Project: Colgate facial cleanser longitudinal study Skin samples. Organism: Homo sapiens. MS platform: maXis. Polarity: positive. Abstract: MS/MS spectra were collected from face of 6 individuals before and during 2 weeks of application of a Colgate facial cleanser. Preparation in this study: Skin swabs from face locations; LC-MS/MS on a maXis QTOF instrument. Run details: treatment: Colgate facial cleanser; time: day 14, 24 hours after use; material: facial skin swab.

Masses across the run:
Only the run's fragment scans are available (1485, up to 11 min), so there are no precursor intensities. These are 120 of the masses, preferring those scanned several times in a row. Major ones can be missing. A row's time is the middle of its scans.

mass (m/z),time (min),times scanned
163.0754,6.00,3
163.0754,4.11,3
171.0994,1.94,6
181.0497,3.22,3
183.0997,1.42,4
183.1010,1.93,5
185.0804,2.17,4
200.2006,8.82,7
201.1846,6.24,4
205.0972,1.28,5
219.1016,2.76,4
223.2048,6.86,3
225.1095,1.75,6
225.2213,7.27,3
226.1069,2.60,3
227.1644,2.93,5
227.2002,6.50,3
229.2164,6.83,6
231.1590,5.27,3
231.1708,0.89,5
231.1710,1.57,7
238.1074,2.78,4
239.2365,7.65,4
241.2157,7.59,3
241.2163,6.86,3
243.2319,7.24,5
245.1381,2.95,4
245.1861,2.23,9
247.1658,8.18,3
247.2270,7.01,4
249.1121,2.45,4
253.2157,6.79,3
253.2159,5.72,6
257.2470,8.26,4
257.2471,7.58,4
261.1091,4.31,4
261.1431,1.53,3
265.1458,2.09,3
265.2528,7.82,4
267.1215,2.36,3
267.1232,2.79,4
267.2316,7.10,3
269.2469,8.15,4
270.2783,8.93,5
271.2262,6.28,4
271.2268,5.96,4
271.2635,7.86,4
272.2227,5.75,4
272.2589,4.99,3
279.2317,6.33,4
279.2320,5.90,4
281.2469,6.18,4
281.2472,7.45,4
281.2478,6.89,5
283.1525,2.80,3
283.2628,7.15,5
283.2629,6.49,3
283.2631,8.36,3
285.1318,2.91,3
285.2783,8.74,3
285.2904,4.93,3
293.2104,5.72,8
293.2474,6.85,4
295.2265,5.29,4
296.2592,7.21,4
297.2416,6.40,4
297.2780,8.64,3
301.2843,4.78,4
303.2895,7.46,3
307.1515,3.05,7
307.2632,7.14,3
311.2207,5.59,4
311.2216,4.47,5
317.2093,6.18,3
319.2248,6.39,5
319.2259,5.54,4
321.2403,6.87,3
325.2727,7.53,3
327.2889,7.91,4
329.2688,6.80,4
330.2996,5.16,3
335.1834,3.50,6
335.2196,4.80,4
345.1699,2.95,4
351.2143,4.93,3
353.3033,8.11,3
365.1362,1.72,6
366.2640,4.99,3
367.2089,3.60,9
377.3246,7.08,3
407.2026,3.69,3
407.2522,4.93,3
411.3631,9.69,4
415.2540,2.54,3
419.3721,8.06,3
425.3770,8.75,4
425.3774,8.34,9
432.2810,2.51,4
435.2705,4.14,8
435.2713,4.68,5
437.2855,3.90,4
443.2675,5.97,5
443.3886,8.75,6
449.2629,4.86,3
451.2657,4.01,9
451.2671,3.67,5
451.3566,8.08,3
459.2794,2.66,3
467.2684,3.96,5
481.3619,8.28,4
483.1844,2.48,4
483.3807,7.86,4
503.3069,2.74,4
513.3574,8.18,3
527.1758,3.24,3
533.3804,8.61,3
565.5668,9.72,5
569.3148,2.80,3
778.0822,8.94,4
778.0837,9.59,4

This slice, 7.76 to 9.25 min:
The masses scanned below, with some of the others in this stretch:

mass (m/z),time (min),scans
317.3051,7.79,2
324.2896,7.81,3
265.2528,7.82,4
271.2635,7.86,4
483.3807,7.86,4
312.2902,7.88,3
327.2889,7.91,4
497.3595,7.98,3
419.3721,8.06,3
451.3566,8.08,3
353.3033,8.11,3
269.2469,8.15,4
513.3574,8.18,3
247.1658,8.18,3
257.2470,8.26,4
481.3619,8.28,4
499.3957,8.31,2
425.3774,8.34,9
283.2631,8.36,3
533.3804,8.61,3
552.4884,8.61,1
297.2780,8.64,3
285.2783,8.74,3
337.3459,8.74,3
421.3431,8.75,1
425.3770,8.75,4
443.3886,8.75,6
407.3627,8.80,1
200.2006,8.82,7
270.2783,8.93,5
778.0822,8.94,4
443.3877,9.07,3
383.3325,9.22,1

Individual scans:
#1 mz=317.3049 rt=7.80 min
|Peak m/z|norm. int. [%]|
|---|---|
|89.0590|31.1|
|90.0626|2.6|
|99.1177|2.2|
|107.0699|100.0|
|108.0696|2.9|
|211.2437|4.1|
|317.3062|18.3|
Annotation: C19H41O3+; most likely C19H40O3 as [M+H]+. No structure assigned. Estimated probability 0.98.
Ranked candidates for C19H40O3 [M+H]+: 50% 2-(2-pentadecoxyethoxy)ethanol, CCCCCCCCCCCCCCCOCCOCCO | 4% 2-[2-(3,7,11-trimethyldodecoxy)ethoxy]ethanol, CC(C)CCCC(C)CCCC(C)CCOCCOCCO | 46% not listed
Peak formulas, by exact mass: 317.3062 C19H41O3+ (precursor) | 107.0699 C4H11O3+

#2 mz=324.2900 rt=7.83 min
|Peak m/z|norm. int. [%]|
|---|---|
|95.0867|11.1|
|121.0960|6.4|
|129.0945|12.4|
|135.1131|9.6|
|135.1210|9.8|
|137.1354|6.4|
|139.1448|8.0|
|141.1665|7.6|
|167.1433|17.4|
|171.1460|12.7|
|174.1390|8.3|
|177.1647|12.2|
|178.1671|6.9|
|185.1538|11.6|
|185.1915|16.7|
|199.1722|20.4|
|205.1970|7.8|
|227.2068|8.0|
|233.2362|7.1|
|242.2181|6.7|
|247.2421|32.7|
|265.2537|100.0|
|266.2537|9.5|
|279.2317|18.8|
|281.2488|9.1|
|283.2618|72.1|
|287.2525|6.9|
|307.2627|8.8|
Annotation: The ion is C20H38NO2+. Estimated probability 0.95.
Peak formulas, by exact mass: 307.2627 C20H35O2+ | 283.2618 C18H35O2+ | 281.2488 C18H33O2+ | 279.2317 C18H31O2+ | 265.2537 C18H33O+ | 247.2421 C18H31+ | 185.1538 C11H21O2+ | 177.1647 C13H21+ | 167.1433 C11H19O+ | 95.0867 C7H11+

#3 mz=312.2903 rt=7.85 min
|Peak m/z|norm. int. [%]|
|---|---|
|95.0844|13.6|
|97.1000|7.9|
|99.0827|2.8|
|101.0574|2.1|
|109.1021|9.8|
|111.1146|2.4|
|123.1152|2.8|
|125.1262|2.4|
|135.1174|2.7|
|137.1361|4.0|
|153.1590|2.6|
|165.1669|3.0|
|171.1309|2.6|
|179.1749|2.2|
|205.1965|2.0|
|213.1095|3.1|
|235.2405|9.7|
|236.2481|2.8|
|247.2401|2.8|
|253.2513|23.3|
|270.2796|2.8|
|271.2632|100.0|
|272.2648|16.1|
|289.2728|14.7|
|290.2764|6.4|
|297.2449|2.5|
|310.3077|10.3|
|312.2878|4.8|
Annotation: The ion is C19H38NO2+. Estimated probability 0.97.
Peak formulas, by exact mass: 312.2878 C19H38NO2+ (precursor) | 271.2632 C17H35O2+ | 253.2513 C17H33O+ | 235.2405 C17H31+ | 109.1021 C8H13+ | 97.1000 C7H13+ | 95.0844 C7H11+

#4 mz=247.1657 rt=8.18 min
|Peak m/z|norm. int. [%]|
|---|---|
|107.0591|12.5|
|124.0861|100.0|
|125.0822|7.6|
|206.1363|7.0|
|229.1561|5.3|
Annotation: The ion is C12H19N6+. Estimated probability 1.00.
Peak formulas, by exact mass: 125.0822 C5H9N4+ | 124.0861 C6H10N3+ | 107.0591 C6H7N2+

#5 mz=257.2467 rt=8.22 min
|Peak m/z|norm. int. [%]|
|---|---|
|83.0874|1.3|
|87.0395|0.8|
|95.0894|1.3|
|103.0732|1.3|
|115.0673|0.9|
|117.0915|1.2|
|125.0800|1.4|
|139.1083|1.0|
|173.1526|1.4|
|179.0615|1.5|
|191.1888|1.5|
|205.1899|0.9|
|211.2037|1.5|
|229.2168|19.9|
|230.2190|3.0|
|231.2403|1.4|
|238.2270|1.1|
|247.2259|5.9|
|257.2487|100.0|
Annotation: The ion is C16H33O2+. Possibly formed in the source. Estimated probability 1.00.
Peak formulas, by exact mass: 257.2487 C16H33O2+ (precursor) | 229.2168 C14H29O2+ | 211.2037 C14H27O+ | 173.1526 C10H21O2+ | 117.0915 C6H13O2+

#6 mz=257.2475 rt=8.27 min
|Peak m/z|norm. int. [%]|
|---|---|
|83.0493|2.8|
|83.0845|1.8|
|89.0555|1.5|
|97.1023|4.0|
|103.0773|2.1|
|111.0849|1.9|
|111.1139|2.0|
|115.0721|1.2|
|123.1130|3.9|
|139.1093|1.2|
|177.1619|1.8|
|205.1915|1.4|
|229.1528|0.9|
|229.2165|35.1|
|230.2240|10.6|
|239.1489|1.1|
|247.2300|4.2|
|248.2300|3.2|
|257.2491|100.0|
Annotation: The ion is C16H33O2+. Possibly formed in the source. Estimated probability 1.00.
Peak formulas, by exact mass: 257.2491 C16H33O2+ (precursor) | 229.2165 C14H29O2+ | 97.1023 C7H13+ | 83.0845 C6H11+ | 83.0493 C5H7O+

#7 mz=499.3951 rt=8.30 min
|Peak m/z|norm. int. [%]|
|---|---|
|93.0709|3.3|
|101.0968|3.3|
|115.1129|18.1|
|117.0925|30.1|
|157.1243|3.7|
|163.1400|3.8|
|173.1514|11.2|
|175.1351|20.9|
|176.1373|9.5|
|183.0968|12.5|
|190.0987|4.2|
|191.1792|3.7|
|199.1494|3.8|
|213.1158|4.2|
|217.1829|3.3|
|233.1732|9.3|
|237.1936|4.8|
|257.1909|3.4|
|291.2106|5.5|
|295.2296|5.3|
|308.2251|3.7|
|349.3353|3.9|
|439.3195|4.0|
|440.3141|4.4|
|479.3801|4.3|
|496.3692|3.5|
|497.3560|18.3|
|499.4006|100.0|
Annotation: By mass alone: 101.0968 C6H13O+, 93.0709 C7H9+.

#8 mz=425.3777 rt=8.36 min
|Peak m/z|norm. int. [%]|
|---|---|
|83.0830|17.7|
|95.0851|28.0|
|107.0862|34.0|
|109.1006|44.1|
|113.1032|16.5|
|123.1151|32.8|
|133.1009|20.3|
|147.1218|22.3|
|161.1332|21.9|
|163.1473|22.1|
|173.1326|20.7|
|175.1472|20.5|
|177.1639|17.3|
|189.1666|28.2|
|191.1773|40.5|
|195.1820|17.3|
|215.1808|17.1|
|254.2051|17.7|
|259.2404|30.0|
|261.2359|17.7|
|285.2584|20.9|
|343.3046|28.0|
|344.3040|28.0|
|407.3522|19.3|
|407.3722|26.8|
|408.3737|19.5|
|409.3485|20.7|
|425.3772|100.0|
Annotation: The ion is C30H49O+. Estimated probability 0.99.
Peak formulas, by exact mass: 425.3772 C30H49O+ (precursor) | 409.3485 C29H45O+ | 285.2584 C21H33+ | 259.2404 C19H31+ | 215.1808 C16H23+ | 177.1639 C13H21+ | 175.1472 C13H19+ | 173.1326 C13H17+ | 163.1473 C12H19+ | 161.1332 C12H17+ | 133.1009 C10H13+ | 109.1006 C8H13+ | 107.0862 C8H11+ | 95.0851 C7H11+

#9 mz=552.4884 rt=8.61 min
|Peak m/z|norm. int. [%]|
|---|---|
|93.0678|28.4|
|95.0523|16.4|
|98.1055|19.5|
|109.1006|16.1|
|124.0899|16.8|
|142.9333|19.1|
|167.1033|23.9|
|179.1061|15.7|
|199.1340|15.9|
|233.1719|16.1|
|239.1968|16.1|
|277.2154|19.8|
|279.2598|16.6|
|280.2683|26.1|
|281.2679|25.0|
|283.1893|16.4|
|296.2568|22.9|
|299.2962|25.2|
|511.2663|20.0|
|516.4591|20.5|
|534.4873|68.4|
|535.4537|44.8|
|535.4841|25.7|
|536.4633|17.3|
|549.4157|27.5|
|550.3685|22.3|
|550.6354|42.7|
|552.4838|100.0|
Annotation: By mass alone: 109.1006 C8H13+.

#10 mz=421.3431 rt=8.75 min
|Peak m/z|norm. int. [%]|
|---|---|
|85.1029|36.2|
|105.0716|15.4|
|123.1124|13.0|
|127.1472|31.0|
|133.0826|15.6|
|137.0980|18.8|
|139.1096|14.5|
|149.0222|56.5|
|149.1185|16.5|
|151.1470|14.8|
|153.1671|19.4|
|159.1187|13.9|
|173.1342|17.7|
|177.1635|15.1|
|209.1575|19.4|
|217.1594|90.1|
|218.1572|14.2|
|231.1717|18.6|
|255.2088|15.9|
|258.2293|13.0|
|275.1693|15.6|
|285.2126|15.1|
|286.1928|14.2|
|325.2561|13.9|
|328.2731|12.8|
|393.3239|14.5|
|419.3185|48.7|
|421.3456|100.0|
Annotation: Ion formula probably C30H45O+. This scan alone may not settle the call. Much of the strong signal is not assigned to this ion.

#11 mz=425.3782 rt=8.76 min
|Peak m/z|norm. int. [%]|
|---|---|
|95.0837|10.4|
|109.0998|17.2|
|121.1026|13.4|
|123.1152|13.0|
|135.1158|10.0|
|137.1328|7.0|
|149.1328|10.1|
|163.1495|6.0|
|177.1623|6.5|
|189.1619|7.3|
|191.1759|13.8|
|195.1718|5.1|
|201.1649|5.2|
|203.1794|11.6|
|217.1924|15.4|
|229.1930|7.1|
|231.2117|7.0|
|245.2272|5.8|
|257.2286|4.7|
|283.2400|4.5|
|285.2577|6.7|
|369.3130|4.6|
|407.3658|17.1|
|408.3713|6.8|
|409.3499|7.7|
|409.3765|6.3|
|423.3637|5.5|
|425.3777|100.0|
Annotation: The ion is C30H49O+. Estimated probability 1.00.
Peak formulas, by exact mass: 425.3777 C30H49O+ (precursor) | 407.3658 C30H47+ | 369.3130 C26H41O+ | 285.2577 C21H33+ | 283.2400 C21H31+ | 245.2272 C18H29+ | 231.2117 C17H27+ | 229.1930 C17H25+ | 203.1794 C15H23+ | 201.1649 C15H21+ | 189.1619 C14H21+ | 177.1623 C13H21+ | 149.1328 C11H17+ | 137.1328 C10H17+ | 135.1158 C10H15+ | 109.0998 C8H13+

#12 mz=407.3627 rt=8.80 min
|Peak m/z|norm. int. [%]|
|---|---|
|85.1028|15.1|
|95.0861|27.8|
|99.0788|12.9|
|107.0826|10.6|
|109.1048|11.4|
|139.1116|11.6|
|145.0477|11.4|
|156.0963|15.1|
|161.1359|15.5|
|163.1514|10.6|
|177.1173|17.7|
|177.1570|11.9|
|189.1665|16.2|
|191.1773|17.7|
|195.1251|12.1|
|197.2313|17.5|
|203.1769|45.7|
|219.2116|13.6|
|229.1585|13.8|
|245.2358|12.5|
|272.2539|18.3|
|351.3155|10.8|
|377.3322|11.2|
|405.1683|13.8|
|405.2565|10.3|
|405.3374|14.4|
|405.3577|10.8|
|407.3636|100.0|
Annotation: Ion formula probably C30H47+. This scan alone may not settle the call. Much of the strong signal is not assigned to this ion.

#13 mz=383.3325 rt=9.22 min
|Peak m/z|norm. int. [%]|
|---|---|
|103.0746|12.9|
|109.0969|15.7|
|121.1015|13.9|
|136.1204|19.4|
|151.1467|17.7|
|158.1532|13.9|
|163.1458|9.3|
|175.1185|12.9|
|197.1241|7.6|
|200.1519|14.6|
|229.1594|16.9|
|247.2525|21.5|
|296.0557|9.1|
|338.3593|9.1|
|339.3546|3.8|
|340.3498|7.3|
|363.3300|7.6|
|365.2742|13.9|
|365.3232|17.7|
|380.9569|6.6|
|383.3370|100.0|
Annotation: Mass differences fit H2O to 365.3232. By mass alone: 121.1015 C9H13+.

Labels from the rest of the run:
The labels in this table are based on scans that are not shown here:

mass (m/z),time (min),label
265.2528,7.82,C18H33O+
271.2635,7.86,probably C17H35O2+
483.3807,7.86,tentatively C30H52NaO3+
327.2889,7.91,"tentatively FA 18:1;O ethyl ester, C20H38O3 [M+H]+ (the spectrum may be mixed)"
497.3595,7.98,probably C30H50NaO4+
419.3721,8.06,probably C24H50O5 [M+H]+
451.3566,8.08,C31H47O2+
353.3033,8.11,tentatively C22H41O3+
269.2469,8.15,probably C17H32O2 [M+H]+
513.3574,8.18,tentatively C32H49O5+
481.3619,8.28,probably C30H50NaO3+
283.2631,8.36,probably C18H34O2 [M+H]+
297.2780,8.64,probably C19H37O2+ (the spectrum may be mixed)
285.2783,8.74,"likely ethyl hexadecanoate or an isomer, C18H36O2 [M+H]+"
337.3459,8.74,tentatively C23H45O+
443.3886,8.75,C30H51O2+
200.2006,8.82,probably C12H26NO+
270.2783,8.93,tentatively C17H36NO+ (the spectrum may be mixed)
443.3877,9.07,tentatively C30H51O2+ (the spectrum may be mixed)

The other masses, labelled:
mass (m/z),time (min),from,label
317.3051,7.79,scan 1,"probably C19H40O3 [M+H]+, in a PEG-type series, so probably a contaminant"
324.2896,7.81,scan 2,C20H38NO2+
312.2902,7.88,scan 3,C19H38NO2+
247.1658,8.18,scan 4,C12H19N6+
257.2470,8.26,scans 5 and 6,C16H33O2+
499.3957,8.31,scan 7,unlabelled
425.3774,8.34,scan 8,C30H49O+
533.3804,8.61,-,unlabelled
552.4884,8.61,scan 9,unlabelled
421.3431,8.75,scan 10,tentatively C30H45O+ (the spectrum may be mixed)
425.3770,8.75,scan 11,C30H49O+
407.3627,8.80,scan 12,tentatively C30H47+ (the spectrum may be mixed)
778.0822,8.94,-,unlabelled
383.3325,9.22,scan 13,unlabelled